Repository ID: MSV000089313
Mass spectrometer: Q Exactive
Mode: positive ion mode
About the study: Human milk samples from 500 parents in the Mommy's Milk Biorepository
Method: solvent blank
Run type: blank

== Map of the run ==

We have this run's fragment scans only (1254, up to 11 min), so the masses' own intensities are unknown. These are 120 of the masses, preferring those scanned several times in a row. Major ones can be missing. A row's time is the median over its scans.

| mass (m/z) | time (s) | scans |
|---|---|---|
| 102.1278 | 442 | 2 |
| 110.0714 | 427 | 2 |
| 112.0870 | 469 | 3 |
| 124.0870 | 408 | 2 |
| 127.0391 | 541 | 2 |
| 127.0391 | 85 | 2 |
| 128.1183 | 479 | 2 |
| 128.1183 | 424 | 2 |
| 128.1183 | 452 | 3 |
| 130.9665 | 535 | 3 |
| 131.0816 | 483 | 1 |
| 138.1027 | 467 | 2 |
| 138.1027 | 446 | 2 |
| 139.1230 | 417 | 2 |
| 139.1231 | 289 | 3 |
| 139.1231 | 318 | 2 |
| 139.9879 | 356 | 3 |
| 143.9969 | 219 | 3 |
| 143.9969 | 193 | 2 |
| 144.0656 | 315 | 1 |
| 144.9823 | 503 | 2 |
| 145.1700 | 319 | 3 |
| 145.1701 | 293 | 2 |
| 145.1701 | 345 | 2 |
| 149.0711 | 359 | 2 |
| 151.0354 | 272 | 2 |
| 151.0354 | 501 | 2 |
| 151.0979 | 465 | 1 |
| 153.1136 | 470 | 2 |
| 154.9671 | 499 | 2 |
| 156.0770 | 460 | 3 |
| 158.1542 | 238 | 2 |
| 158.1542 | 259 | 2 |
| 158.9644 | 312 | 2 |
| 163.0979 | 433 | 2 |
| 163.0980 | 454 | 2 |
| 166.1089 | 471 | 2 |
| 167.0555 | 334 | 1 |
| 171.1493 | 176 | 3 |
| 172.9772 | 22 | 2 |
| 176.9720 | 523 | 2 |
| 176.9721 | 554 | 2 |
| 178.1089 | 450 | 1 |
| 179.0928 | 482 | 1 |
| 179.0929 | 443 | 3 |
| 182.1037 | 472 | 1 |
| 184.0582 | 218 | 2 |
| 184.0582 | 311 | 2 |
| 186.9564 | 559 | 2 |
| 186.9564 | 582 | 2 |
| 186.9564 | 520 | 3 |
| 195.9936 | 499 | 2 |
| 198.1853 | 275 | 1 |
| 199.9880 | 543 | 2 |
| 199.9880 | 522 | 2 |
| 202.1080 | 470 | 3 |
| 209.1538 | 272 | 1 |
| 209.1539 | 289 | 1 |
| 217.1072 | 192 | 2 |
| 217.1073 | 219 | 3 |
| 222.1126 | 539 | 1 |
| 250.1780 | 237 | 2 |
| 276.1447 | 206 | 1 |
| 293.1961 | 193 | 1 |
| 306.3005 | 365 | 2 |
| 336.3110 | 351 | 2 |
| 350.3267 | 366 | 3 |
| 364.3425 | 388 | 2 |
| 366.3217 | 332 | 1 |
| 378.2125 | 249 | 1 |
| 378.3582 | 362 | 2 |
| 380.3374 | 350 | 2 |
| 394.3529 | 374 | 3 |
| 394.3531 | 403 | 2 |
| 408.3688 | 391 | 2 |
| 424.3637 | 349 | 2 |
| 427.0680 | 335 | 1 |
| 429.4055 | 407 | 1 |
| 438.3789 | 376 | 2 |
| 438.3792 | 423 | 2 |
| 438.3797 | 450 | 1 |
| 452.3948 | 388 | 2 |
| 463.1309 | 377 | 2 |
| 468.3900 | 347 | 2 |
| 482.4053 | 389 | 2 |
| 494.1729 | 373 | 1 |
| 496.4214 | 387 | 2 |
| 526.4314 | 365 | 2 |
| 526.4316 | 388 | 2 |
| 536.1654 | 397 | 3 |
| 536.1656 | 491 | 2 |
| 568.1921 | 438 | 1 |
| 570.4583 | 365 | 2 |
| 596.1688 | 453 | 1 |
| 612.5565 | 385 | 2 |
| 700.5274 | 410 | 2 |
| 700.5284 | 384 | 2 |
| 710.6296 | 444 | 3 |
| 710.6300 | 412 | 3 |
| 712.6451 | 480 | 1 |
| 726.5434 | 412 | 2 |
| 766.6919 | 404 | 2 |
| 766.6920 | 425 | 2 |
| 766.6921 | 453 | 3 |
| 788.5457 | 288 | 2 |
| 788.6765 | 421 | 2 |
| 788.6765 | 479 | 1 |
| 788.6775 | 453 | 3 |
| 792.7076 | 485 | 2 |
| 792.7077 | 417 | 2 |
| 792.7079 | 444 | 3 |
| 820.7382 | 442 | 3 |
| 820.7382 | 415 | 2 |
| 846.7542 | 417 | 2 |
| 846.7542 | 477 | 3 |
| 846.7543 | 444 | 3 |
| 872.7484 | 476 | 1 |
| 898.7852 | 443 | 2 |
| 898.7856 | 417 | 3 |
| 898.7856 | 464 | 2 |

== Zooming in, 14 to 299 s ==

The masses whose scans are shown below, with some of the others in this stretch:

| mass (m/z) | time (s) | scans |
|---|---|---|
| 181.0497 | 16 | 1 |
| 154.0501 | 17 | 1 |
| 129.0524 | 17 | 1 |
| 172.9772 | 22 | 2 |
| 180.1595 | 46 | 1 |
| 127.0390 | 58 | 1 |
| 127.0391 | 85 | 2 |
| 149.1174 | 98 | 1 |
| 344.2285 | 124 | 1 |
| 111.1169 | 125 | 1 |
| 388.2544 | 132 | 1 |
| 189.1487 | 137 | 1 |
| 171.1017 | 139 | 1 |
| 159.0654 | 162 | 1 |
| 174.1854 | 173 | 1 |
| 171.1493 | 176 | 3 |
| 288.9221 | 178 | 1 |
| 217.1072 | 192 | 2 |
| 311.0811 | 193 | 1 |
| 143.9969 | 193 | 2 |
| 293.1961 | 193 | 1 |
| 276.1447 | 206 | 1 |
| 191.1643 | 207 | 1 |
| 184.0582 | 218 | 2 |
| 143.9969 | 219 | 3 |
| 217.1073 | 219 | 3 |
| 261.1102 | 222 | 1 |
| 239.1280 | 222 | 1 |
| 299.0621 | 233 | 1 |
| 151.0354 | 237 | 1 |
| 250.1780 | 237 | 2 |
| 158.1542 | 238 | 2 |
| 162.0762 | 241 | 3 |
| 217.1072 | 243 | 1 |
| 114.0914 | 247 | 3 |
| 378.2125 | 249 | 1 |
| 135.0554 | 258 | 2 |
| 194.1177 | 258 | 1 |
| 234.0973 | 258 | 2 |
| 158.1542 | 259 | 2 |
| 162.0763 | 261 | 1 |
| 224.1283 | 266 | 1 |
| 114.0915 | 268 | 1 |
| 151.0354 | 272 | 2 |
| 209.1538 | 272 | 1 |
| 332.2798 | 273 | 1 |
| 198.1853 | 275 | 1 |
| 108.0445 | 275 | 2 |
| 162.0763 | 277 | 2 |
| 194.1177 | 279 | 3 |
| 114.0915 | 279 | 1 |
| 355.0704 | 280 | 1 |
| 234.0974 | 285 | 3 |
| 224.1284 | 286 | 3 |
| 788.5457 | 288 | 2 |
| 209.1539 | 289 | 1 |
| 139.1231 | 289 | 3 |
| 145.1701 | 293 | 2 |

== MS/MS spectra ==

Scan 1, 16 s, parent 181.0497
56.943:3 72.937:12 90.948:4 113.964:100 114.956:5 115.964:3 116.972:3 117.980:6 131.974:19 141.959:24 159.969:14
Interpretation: Best ion formula, uncertain: C9H9O4+. The call may need more than this one scan. Some main peaks are unassigned, so the spectrum may be mixed.

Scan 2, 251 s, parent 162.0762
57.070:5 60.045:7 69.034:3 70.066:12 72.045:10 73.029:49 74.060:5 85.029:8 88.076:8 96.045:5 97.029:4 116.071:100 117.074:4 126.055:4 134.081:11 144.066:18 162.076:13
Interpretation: Ion formula C6H12NO4+; adduct and structure open. (p = 1.00).
Fragment ions:
  m/z 57.070 C4H9+ (C2H3NO4 lost)
  m/z 60.045 C2H6NO+ (C4H6O3 lost)
  m/z 70.066 C4H8N+ (C2H4O4 lost)
  m/z 72.045 C3H6NO+ (C3H6O3 lost)
  m/z 73.029 C3H5O2+ (C3H7NO2 lost)
  m/z 74.060 C3H8NO+ (C3H4O3 lost)
  m/z 85.029 C4H5O2+ (C2H7NO2 lost)
  m/z 88.076 C4H10NO+ (C2H2O3 lost)
  m/z 96.045 C5H6NO+
  m/z 116.071 C5H10NO2+ (CH2O2 lost)
  m/z 134.081 C5H12NO3+ (CO lost)
  m/z 144.066 C6H10NO3+ (H2O lost)
  m/z 162.076 C6H12NO4+ precursor

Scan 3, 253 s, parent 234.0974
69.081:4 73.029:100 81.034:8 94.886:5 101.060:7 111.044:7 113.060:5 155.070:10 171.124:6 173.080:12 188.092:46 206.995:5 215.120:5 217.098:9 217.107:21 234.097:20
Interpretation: Ion formula C9H16NO6+; adduct and structure open. (p = 0.97).
Candidates for C9H15NO6 [M+H]+, with the chance of each:
  2-[bis(2-formyloxyethyl)amino]ethyl formate, O=COCCN(CCOC=O)CCOC=O, p=17%
  2-[(1-carboxy-2-methylpropyl)amino]butanedioic acid, CC(C)C(NC(CC(=O)O)C(=O)O)C(=O)O, p=4%
  2-[[(1S)-1-carboxyethyl]amino]hexanedioic acid, CC(NC(CCCC(=O)O)C(=O)O)C(=O)O, p=3%
  not listed, p=76%
Fragment ions:
  m/z 73.029 C3H5O2+ (C6H11NO4 lost)
  m/z 81.034 C5H5O+ (C4H11NO5 lost)
  m/z 101.060 C5H9O2+ (C4H7NO4 lost)
  m/z 111.044 C6H7O2+ (C3H9NO4 lost)
  m/z 113.060 C6H9O2+ (C3H7NO4 lost)
  m/z 155.070 C8H11O3+ (CH5NO3 lost)
  m/z 173.080 C8H13O4+ (CH3NO2 lost)
  m/z 188.092 C8H14NO4+ (CH2O2 lost)
  m/z 234.097 C9H16NO6+ precursor

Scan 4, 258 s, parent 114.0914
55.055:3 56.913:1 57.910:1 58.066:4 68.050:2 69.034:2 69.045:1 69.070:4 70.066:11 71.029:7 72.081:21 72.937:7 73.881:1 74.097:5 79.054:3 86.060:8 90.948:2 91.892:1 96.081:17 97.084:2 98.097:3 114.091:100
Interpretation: Ion formula C6H12NO+; adduct and structure open. (p = 1.00).
Fragment ions:
  m/z 55.055 C4H7+ (C2H5NO lost)
  m/z 58.066 C3H8N+ (C3H4O lost)
  m/z 68.050 C4H6N+ (C2H6O lost)
  m/z 69.034 C4H5O+ (C2H7N lost)
  m/z 69.070 C5H9+ (CH3NO lost)
  m/z 70.066 C4H8N+ (C2H4O lost)
  m/z 72.081 C4H10N+ (C2H2O lost)
  m/z 79.054 C6H7+ (H2O + NH3 lost)
  m/z 86.060 C4H8NO+ (C2H4 lost)
  m/z 96.081 C6H10N+ (H2O lost)
  m/z 114.091 C6H12NO+ precursor

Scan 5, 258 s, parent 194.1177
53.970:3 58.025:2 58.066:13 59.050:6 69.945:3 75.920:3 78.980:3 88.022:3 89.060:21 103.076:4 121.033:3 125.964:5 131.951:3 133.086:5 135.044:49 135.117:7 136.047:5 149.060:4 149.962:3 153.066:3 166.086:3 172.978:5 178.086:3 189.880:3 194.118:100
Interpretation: Ion formula C11H16NO2+; adduct and structure open. (p = 0.99).
Candidates, with the chance of each:
  (3-carboxyphenyl)methyl-trimethylazanium, C[N+](C)(C)Cc1cccc(C(=O)O)c1 as [M]+, p=22%
  (4-carboxyphenyl)methyl-trimethylazanium, C[N+](C)(C)Cc1ccc(C(=O)O)cc1 as [M]+, p=17%
  1,3-Benzodioxolylbutanamine, CCC(N)Cc1ccc2c(c1)OCO2 as [M+H]+, p=11%
  C[N+](C)(C)CC(=O)c1ccc(O)cc1 as [M]+ (in silico), p=3%
  not listed, p=47%
Fragment ions:
  m/z 58.066 C3H8N+ (C8H8O2 lost)
  m/z 59.050 C3H7O+ (C8H9NO lost)
  m/z 103.076 C5H11O2+ (C6H5N lost)
  m/z 135.044 C8H7O2+ (C3H9N lost)
  m/z 135.117 C10H15+ (CHNO2 lost)
  m/z 149.060 C9H9O2+ (C2H7N lost)
  m/z 166.086 C9H12NO2+ (C2H4 lost)
  m/z 178.086 C10H12NO2+ (CH4 lost)
  m/z 194.118 C11H16NO2+ precursor

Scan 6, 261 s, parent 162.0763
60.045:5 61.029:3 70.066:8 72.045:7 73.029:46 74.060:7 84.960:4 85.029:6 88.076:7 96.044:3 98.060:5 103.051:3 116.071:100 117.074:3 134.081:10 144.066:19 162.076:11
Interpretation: Ion formula C6H12NO4+; adduct and structure open. (p = 1.00).
Fragment ions:
  m/z 60.045 C2H6NO+ (C4H6O3 lost)
  m/z 70.066 C4H8N+ (C2H4O4 lost)
  m/z 72.045 C3H6NO+ (C3H6O3 lost)
  m/z 73.029 C3H5O2+ (C3H7NO2 lost)
  m/z 74.060 C3H8NO+ (C3H4O3 lost)
  m/z 85.029 C4H5O2+ (C2H7NO2 lost)
  m/z 88.076 C4H10NO+ (C2H2O3 lost)
  m/z 98.060 C5H8NO+ (CH2O2 + H2O lost)
  m/z 116.071 C5H10NO2+ (CH2O2 lost)
  m/z 134.081 C5H12NO3+ (CO lost)
  m/z 144.066 C6H10NO3+ (H2O lost)
  m/z 162.076 C6H12NO4+ precursor

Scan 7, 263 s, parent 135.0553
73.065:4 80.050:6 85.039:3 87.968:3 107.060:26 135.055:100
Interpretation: C7H7N2O+; most likely C7H6N2O as [M+H]+. No structure assigned. (p = 0.90).
Candidates for C7H6N2O [M+H]+, with the chance of each:
  1-prop-2-ynylimidazole-4-carbaldehyde, C#CCn1cnc(C=O)c1, p=37%
  2,3-dihydropyrrolo[2,3-c]pyridin-7-one, O=C1N=CC=C2CCN=C12, p=9%
  not listed, p=54%
Fragment ions:
  m/z 80.050 C5H6N+ (C2HNO lost)
  m/z 85.039 C3H5N2O+ (C4H2 lost)
  m/z 107.060 C6H7N2+ (CO lost)
  m/z 135.055 C7H7N2O+ precursor

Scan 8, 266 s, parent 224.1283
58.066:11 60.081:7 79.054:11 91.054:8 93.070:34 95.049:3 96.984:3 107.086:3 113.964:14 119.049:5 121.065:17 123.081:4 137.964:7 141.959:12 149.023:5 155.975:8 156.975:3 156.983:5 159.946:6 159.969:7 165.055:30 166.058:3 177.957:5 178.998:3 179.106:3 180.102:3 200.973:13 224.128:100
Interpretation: Ion formula C12H18NO3+; adduct and structure open. (p = 1.00).
Fragment ions:
  m/z 58.066 C3H8N+ (C9H10O3 lost)
  m/z 60.081 C3H10N+ (C9H8O3 lost)
  m/z 79.054 C6H7+ (C6H11NO3 lost)
  m/z 91.054 C7H7+ (C5H11NO3 lost)
  m/z 93.070 C7H9+ (C5H9NO3 lost)
  m/z 95.049 C6H7O+ (C6H11NO2 lost)
  m/z 107.086 C8H11+ (C4H7NO3 lost)
  m/z 119.049 C8H7O+ (C4H11NO2 lost)
  m/z 121.065 C8H9O+ (C4H9NO2 lost)
  m/z 123.081 C8H11O+ (C4H7NO2 lost)
  m/z 165.055 C9H9O3+ (C3H9N lost)
  m/z 179.106 C11H15O2+ (CH3NO lost)
  m/z 180.102 C10H14NO2+ (C2H4O lost)
  m/z 224.128 C12H18NO3+ precursor

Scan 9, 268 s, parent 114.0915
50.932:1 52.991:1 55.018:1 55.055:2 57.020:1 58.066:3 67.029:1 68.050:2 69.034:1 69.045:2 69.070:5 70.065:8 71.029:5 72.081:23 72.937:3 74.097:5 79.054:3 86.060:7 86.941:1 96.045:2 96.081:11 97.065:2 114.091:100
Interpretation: Ion formula C6H12NO+; adduct and structure open. (p = 1.00).
Fragment ions:
  m/z 55.018 C3H3O+ (C3H9N lost)
  m/z 55.055 C4H7+ (C2H5NO lost)
  m/z 58.066 C3H8N+ (C3H4O lost)
  m/z 68.050 C4H6N+ (C2H6O lost)
  m/z 69.034 C4H5O+ (C2H7N lost)
  m/z 69.070 C5H9+ (CH3NO lost)
  m/z 70.065 C4H8N+ (C2H4O lost)
  m/z 72.081 C4H10N+ (C2H2O lost)
  m/z 79.054 C6H7+ (H2O + NH3 lost)
  m/z 86.060 C4H8NO+ (C2H4 lost)
  m/z 96.081 C6H10N+ (H2O lost)
  m/z 97.065 C6H9O+ (NH3 lost)
  m/z 114.091 C6H12NO+ precursor

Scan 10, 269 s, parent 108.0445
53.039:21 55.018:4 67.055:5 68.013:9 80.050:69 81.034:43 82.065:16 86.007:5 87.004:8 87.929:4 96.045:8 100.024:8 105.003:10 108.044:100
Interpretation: Ion formula C6H6NO+; adduct and structure open. (p = 0.99).
Candidates, with the chance of each:
  3-amino-4-hydroxycyclohexa-2,5-dien-1-one, NC1=CC(=O)C=CC1O as [M+H-H2O]+, p=18%
  Pyridine-3-carbaldehyde, O=Cc1cccnc1 as [M+H]+, p=5%
  not listed, p=77%
Fragment ions:
  m/z 53.039 C4H5+ (C2HNO lost)
  m/z 55.018 C3H3O+ (C3H3N lost)
  m/z 68.013 C3H2NO+ (C3H4 lost)
  m/z 80.050 C5H6N+ (CO lost)
  m/z 81.034 C5H5O+ (HCN lost)
  m/z 108.044 C6H6NO+ precursor

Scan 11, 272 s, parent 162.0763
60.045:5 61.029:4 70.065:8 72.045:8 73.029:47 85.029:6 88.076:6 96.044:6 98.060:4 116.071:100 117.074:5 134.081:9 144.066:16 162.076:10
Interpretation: Ion formula C6H12NO4+; adduct and structure open. (p = 1.00).
Fragment ions:
  m/z 60.045 C2H6NO+ (C4H6O3 lost)
  m/z 61.029 C2H5O2+ (C4H7NO2 lost)
  m/z 70.065 C4H8N+ (C2H4O4 lost)
  m/z 72.045 C3H6NO+ (C3H6O3 lost)
  m/z 73.029 C3H5O2+ (C3H7NO2 lost)
  m/z 85.029 C4H5O2+ (C2H7NO2 lost)
  m/z 88.076 C4H10NO+ (C2H2O3 lost)
  m/z 96.044 C5H6NO+
  m/z 116.071 C5H10NO2+ (CH2O2 lost)
  m/z 134.081 C5H12NO3+ (CO lost)
  m/z 144.066 C6H10NO3+ (H2O lost)
  m/z 162.076 C6H12NO4+ precursor

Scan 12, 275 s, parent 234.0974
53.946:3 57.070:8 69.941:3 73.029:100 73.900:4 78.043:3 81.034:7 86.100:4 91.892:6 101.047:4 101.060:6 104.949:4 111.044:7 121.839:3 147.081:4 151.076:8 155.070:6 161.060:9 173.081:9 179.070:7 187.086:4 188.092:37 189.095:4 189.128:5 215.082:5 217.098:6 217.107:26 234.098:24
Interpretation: Ion formula C9H16NO6+; adduct and structure open. (p = 0.97).
Candidates for C9H15NO6 [M+H]+, with the chance of each:
  2-[bis(2-formyloxyethyl)amino]ethyl formate, O=COCCN(CCOC=O)CCOC=O, p=16%
  2-[(1-carboxy-2-methylpropyl)amino]butanedioic acid, CC(C)C(NC(CC(=O)O)C(=O)O)C(=O)O, p=4%
  2-[[(1S)-1-carboxyethyl]amino]hexanedioic acid, CC(NC(CCCC(=O)O)C(=O)O)C(=O)O, p=3%
  not listed, p=77%
Fragment ions:
  m/z 57.070 C4H9+ (C5H7NO6 lost)
  m/z 73.029 C3H5O2+ (C6H11NO4 lost)
  m/z 81.034 C5H5O+ (C4H11NO5 lost)
  m/z 101.060 C5H9O2+ (C4H7NO4 lost)
  m/z 111.044 C6H7O2+ (C3H9NO4 lost)
  m/z 155.070 C8H11O3+ (CH5NO3 lost)
  m/z 173.081 C8H13O4+ (CH3NO2 lost)
  m/z 188.092 C8H14NO4+ (CH2O2 lost)
  m/z 234.098 C9H16NO6+ precursor

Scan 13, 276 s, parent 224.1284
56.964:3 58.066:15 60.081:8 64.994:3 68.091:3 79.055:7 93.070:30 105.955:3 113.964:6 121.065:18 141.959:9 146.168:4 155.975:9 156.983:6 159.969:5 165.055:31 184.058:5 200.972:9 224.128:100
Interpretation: Ion formula C12H18NO3+; adduct and structure open. (p = 1.00).
Fragment ions:
  m/z 58.066 C3H8N+ (C9H10O3 lost)
  m/z 60.081 C3H10N+ (C9H8O3 lost)
  m/z 79.055 C6H7+ (C6H11NO3 lost)
  m/z 93.070 C7H9+ (C5H9NO3 lost)
  m/z 121.065 C8H9O+ (C4H9NO2 lost)
  m/z 165.055 C9H9O3+ (C3H9N lost)
  m/z 224.128 C12H18NO3+ precursor

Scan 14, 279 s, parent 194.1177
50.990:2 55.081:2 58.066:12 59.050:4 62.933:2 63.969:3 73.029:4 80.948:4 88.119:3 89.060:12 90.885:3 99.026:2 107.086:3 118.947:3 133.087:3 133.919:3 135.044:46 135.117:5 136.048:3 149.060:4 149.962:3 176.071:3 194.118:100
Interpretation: Ion formula C11H16NO2+; adduct and structure open. (p = 0.99).
Candidates, with the chance of each:
  (3-carboxyphenyl)methyl-trimethylazanium, C[N+](C)(C)Cc1cccc(C(=O)O)c1 as [M]+, p=22%
  (4-carboxyphenyl)methyl-trimethylazanium, C[N+](C)(C)Cc1ccc(C(=O)O)cc1 as [M]+, p=17%
  1,3-Benzodioxolylbutanamine, CCC(N)Cc1ccc2c(c1)OCO2 as [M+H]+, p=11%
  C[N+](C)(C)CC(=O)c1ccc(O)cc1 as [M]+ (in silico), p=3%
  not listed, p=47%
Fragment ions:
  m/z 58.066 C3H8N+ (C8H8O2 lost)
  m/z 59.050 C3H7O+ (C8H9NO lost)
  m/z 73.029 C3H5O2+ (C8H11N lost)
  m/z 107.086 C8H11+ (C3H5NO2 lost)
  m/z 135.044 C8H7O2+ (C3H9N lost)
  m/z 135.117 C10H15+ (CHNO2 lost)
  m/z 149.060 C9H9O2+ (C2H7N lost)
  m/z 194.118 C11H16NO2+ precursor

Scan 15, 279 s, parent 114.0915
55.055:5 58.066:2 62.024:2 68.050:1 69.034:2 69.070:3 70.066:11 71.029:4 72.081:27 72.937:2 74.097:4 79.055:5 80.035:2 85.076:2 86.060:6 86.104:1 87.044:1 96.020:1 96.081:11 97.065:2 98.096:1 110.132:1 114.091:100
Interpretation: Ion formula C6H12NO+; adduct and structure open. (p = 1.00).
Fragment ions:
  m/z 55.055 C4H7+ (C2H5NO lost)
  m/z 58.066 C3H8N+ (C3H4O lost)
  m/z 68.050 C4H6N+ (C2H6O lost)
  m/z 69.034 C4H5O+ (C2H7N lost)
  m/z 69.070 C5H9+ (CH3NO lost)
  m/z 70.066 C4H8N+ (C2H4O lost)
  m/z 72.081 C4H10N+ (C2H2O lost)
  m/z 79.055 C6H7+ (H2O + NH3 lost)
  m/z 86.060 C4H8NO+ (C2H4 lost)
  m/z 96.081 C6H10N+ (H2O lost)
  m/z 97.065 C6H9O+ (NH3 lost)
  m/z 114.091 C6H12NO+ precursor

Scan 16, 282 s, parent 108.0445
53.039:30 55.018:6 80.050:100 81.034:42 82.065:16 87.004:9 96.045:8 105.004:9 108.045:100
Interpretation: Ion formula C6H6NO+; adduct and structure open. (p = 0.99).
Fragment ions:
  m/z 53.039 C4H5+ (C2HNO lost)
  m/z 55.018 C3H3O+ (C3H3N lost)
  m/z 80.050 C5H6N+ (CO lost)
  m/z 81.034 C5H5O+ (HCN lost)
  m/z 108.045 C6H6NO+ precursor

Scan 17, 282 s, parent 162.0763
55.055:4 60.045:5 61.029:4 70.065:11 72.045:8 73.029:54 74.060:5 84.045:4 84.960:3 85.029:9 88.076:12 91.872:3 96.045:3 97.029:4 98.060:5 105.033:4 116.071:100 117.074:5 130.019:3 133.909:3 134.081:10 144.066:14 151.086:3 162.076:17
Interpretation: Ion formula C6H12NO4+; adduct and structure open. (p = 1.00).
Fragment ions:
  m/z 55.055 C4H7+ (C2H5NO4 lost)
  m/z 60.045 C2H6NO+ (C4H6O3 lost)
  m/z 61.029 C2H5O2+ (C4H7NO2 lost)
  m/z 70.065 C4H8N+ (C2H4O4 lost)
  m/z 72.045 C3H6NO+ (C3H6O3 lost)
  m/z 73.029 C3H5O2+ (C3H7NO2 lost)
  m/z 74.060 C3H8NO+ (C3H4O3 lost)
  m/z 84.045 C4H6NO+ (C2H6O3 lost)
  m/z 85.029 C4H5O2+ (C2H7NO2 lost)
  m/z 88.076 C4H10NO+ (C2H2O3 lost)
  m/z 98.060 C5H8NO+ (CH2O2 + H2O lost)
  m/z 116.071 C5H10NO2+ (CH2O2 lost)
  m/z 134.081 C5H12NO3+ (CO lost)
  m/z 144.066 C6H10NO3+ (H2O lost)
  m/z 162.076 C6H12NO4+ precursor

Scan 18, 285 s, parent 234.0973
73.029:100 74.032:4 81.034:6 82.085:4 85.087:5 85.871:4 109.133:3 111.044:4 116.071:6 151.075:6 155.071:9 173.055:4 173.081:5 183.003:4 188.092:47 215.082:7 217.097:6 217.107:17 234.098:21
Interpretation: Ion formula C9H16NO6+; adduct and structure open. (p = 0.99). Likely class: Carboxylic acids and derivatives.
Candidates for C9H15NO6 [M+H]+, with the chance of each:
  2-[bis(2-formyloxyethyl)amino]ethyl formate, O=COCCN(CCOC=O)CCOC=O, p=42%
  3-[bis(2-formyloxyethyl)amino]propanoic acid, O=COCCN(CCOC=O)CCC(=O)O, p=5%
  3-[bis(2-carboxyethyl)amino]propanoic acid, O=C(O)CCN(CCC(=O)O)CCC(=O)O, p=4%
  not listed, p=49%
Fragment ions:
  m/z 73.029 C3H5O2+ (C6H11NO4 lost)
  m/z 81.034 C5H5O+ (C4H11NO5 lost)
  m/z 111.044 C6H7O2+ (C3H9NO4 lost)
  m/z 116.071 C5H10NO2+ (C4H6O4 lost)
  m/z 155.071 C8H11O3+ (CH5NO3 lost)
  m/z 173.081 C8H13O4+ (CH3NO2 lost)
  m/z 188.092 C8H14NO4+ (CH2O2 lost)
  m/z 234.098 C9H16NO6+ precursor

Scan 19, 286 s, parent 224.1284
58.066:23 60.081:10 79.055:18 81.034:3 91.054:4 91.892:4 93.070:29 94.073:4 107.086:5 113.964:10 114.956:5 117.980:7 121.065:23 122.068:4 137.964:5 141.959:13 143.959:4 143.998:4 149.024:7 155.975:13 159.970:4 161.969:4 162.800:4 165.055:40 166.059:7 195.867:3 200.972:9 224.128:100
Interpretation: Ion formula C12H18NO3+; adduct and structure open. (p = 1.00).
Fragment ions:
  m/z 58.066 C3H8N+ (C9H10O3 lost)
  m/z 60.081 C3H10N+ (C9H8O3 lost)
  m/z 79.055 C6H7+ (C6H11NO3 lost)
  m/z 81.034 C5H5O+ (C7H13NO2 lost)
  m/z 91.054 C7H7+ (C5H11NO3 lost)
  m/z 93.070 C7H9+ (C5H9NO3 lost)
  m/z 107.086 C8H11+ (C4H7NO3 lost)
  m/z 121.065 C8H9O+ (C4H9NO2 lost)
  m/z 165.055 C9H9O3+ (C3H9N lost)
  m/z 224.128 C12H18NO3+ precursor

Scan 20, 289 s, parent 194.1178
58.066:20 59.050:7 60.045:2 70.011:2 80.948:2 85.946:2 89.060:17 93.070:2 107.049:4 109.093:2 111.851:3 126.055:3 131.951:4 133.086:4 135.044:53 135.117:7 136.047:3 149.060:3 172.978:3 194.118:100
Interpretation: Ion formula C11H16NO2+; adduct and structure open. (p = 1.00).
Candidates for C11H16NO2 [M]+, with the chance of each:
  (4-carboxyphenyl)methyl-trimethylazanium, C[N+](C)(C)Cc1ccc(C(=O)O)cc1, p=15%
  not listed, p=85%
Fragment ions:
  m/z 58.066 C3H8N+ (C8H8O2 lost)
  m/z 59.050 C3H7O+ (C8H9NO lost)
  m/z 60.045 C2H6NO+ (C9H10O lost)
  m/z 93.070 C7H9+ (C4H7NO2 lost)
  m/z 107.049 C7H7O+ (C4H9NO lost)
  m/z 126.055 C6H8NO2+ (C5H8 lost)
  m/z 135.044 C8H7O2+ (C3H9N lost)
  m/z 135.117 C10H15+ (CHNO2 lost)
  m/z 149.060 C9H9O2+ (C2H7N lost)
  m/z 194.118 C11H16NO2+ precursor

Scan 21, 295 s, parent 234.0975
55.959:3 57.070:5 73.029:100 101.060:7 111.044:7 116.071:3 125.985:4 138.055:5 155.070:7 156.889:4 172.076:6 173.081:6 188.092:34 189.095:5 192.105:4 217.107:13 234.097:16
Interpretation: Ion formula C9H16NO6+; adduct and structure open. (p = 0.99). Likely class: Carboxylic acids and derivatives.
Candidates for C9H15NO6 [M+H]+, with the chance of each:
  2-[bis(2-formyloxyethyl)amino]ethyl formate, O=COCCN(CCOC=O)CCOC=O, p=42%
  3-[bis(2-formyloxyethyl)amino]propanoic acid, O=COCCN(CCOC=O)CCC(=O)O, p=5%
  3-[bis(2-carboxyethyl)amino]propanoic acid, O=C(O)CCN(CCC(=O)O)CCC(=O)O, p=4%
  not listed, p=49%
Fragment ions:
  m/z 57.070 C4H9+ (C5H7NO6 lost)
  m/z 73.029 C3H5O2+ (C6H11NO4 lost)
  m/z 101.060 C5H9O2+ (C4H7NO4 lost)
  m/z 111.044 C6H7O2+ (C3H9NO4 lost)
  m/z 138.055 C7H8NO2+
  m/z 155.070 C8H11O3+ (CH5NO3 lost)
  m/z 173.081 C8H13O4+ (CH3NO2 lost)
  m/z 188.092 C8H14NO4+ (CH2O2 lost)
  m/z 234.097 C9H16NO6+ precursor

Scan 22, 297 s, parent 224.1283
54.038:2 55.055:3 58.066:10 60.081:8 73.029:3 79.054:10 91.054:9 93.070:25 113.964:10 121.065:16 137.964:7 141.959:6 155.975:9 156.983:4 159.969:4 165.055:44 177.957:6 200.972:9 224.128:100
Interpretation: Ion formula C12H18NO3+; adduct and structure open. (p = 1.00).
Fragment ions:
  m/z 55.055 C4H7+ (C8H11NO3 lost)
  m/z 58.066 C3H8N+ (C9H10O3 lost)
  m/z 60.081 C3H10N+ (C9H8O3 lost)
  m/z 73.029 C3H5O2+ (C9H13NO lost)
  m/z 79.054 C6H7+ (C6H11NO3 lost)
  m/z 91.054 C7H7+ (C5H11NO3 lost)
  m/z 93.070 C7H9+ (C5H9NO3 lost)
  m/z 121.065 C8H9O+ (C4H9NO2 lost)
  m/z 165.055 C9H9O3+ (C3H9N lost)
  m/z 224.128 C12H18NO3+ precursor

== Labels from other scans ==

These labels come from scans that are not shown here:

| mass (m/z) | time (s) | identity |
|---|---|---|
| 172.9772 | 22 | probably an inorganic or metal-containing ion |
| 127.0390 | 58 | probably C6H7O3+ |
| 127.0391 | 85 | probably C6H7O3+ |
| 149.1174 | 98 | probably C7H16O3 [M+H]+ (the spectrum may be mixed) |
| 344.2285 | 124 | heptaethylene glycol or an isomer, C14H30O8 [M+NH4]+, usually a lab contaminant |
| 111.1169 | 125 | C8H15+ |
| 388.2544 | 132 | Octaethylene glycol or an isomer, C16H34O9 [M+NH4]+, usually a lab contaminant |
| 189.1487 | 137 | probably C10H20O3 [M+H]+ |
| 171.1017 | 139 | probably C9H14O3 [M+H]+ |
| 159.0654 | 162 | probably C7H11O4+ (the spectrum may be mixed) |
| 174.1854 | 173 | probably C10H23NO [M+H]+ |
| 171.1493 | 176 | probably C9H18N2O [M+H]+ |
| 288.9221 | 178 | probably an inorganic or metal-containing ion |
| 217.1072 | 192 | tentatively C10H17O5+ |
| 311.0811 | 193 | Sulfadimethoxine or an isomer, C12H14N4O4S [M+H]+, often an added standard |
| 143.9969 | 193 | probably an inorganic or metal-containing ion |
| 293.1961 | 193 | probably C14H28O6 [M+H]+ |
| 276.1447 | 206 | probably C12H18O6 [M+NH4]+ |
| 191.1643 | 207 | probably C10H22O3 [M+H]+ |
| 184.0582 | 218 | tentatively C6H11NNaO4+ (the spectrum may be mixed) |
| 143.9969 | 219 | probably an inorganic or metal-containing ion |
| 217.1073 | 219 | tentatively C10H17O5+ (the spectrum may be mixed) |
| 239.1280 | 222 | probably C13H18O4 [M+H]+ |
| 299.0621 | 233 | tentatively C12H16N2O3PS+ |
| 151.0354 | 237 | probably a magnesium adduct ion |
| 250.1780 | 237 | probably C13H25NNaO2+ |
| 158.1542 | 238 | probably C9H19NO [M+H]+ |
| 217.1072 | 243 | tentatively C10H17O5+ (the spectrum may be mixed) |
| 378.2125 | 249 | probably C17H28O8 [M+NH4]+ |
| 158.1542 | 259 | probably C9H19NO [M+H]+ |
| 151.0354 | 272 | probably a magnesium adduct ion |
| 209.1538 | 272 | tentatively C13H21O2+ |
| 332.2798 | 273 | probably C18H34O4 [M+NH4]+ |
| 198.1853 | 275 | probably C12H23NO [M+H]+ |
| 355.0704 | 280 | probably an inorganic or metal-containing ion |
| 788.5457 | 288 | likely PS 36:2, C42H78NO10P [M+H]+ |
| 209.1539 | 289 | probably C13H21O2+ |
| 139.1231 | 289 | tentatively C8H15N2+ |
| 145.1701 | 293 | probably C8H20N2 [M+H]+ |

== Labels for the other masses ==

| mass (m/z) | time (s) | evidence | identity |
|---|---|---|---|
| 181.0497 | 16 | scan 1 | tentatively C9H9O4+ (the spectrum may be mixed) |
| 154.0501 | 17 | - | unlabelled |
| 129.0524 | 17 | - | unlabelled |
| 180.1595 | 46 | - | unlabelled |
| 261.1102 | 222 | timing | probably [M+Na]+ of the molecule that gives 239.1280 (C13H18O4) |
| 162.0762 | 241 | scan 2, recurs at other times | C6H12NO4+ (perhaps background, or a peak's tail) |
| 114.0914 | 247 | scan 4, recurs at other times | C6H12NO+ (perhaps background, or a peak's tail) |
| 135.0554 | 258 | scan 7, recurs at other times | probably C7H6N2O [M+H]+ (perhaps background, or a peak's tail) |
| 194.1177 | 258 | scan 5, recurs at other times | C11H16NO2+ (perhaps background, or a peak's tail) |
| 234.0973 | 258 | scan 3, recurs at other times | C9H16NO6+ (perhaps background, or a peak's tail) |
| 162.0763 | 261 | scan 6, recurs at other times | C6H12NO4+ (perhaps background, or a peak's tail) |
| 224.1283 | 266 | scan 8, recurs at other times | C12H18NO3+ (perhaps background, or a peak's tail) |
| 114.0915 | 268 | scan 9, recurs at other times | C6H12NO+ (perhaps background, or a peak's tail) |
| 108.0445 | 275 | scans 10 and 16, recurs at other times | C6H6NO+ (perhaps background, or a peak's tail) |
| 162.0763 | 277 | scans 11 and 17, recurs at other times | C6H12NO4+ (perhaps background, or a peak's tail) |
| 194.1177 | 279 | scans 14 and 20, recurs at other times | C11H16NO2+ (perhaps background, or a peak's tail) |
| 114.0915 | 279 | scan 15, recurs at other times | C6H12NO+ (perhaps background, or a peak's tail) |
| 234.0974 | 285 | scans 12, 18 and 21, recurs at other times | C9H16NO6+ (perhaps background, or a peak's tail) |
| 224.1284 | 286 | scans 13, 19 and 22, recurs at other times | C12H18NO3+ (perhaps background, or a peak's tail) |

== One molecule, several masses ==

- At 222 s, 2 masses probably come from one molecule, C13H18O4: 239.1280 [M+H]+ and 261.1102 [M+Na]+.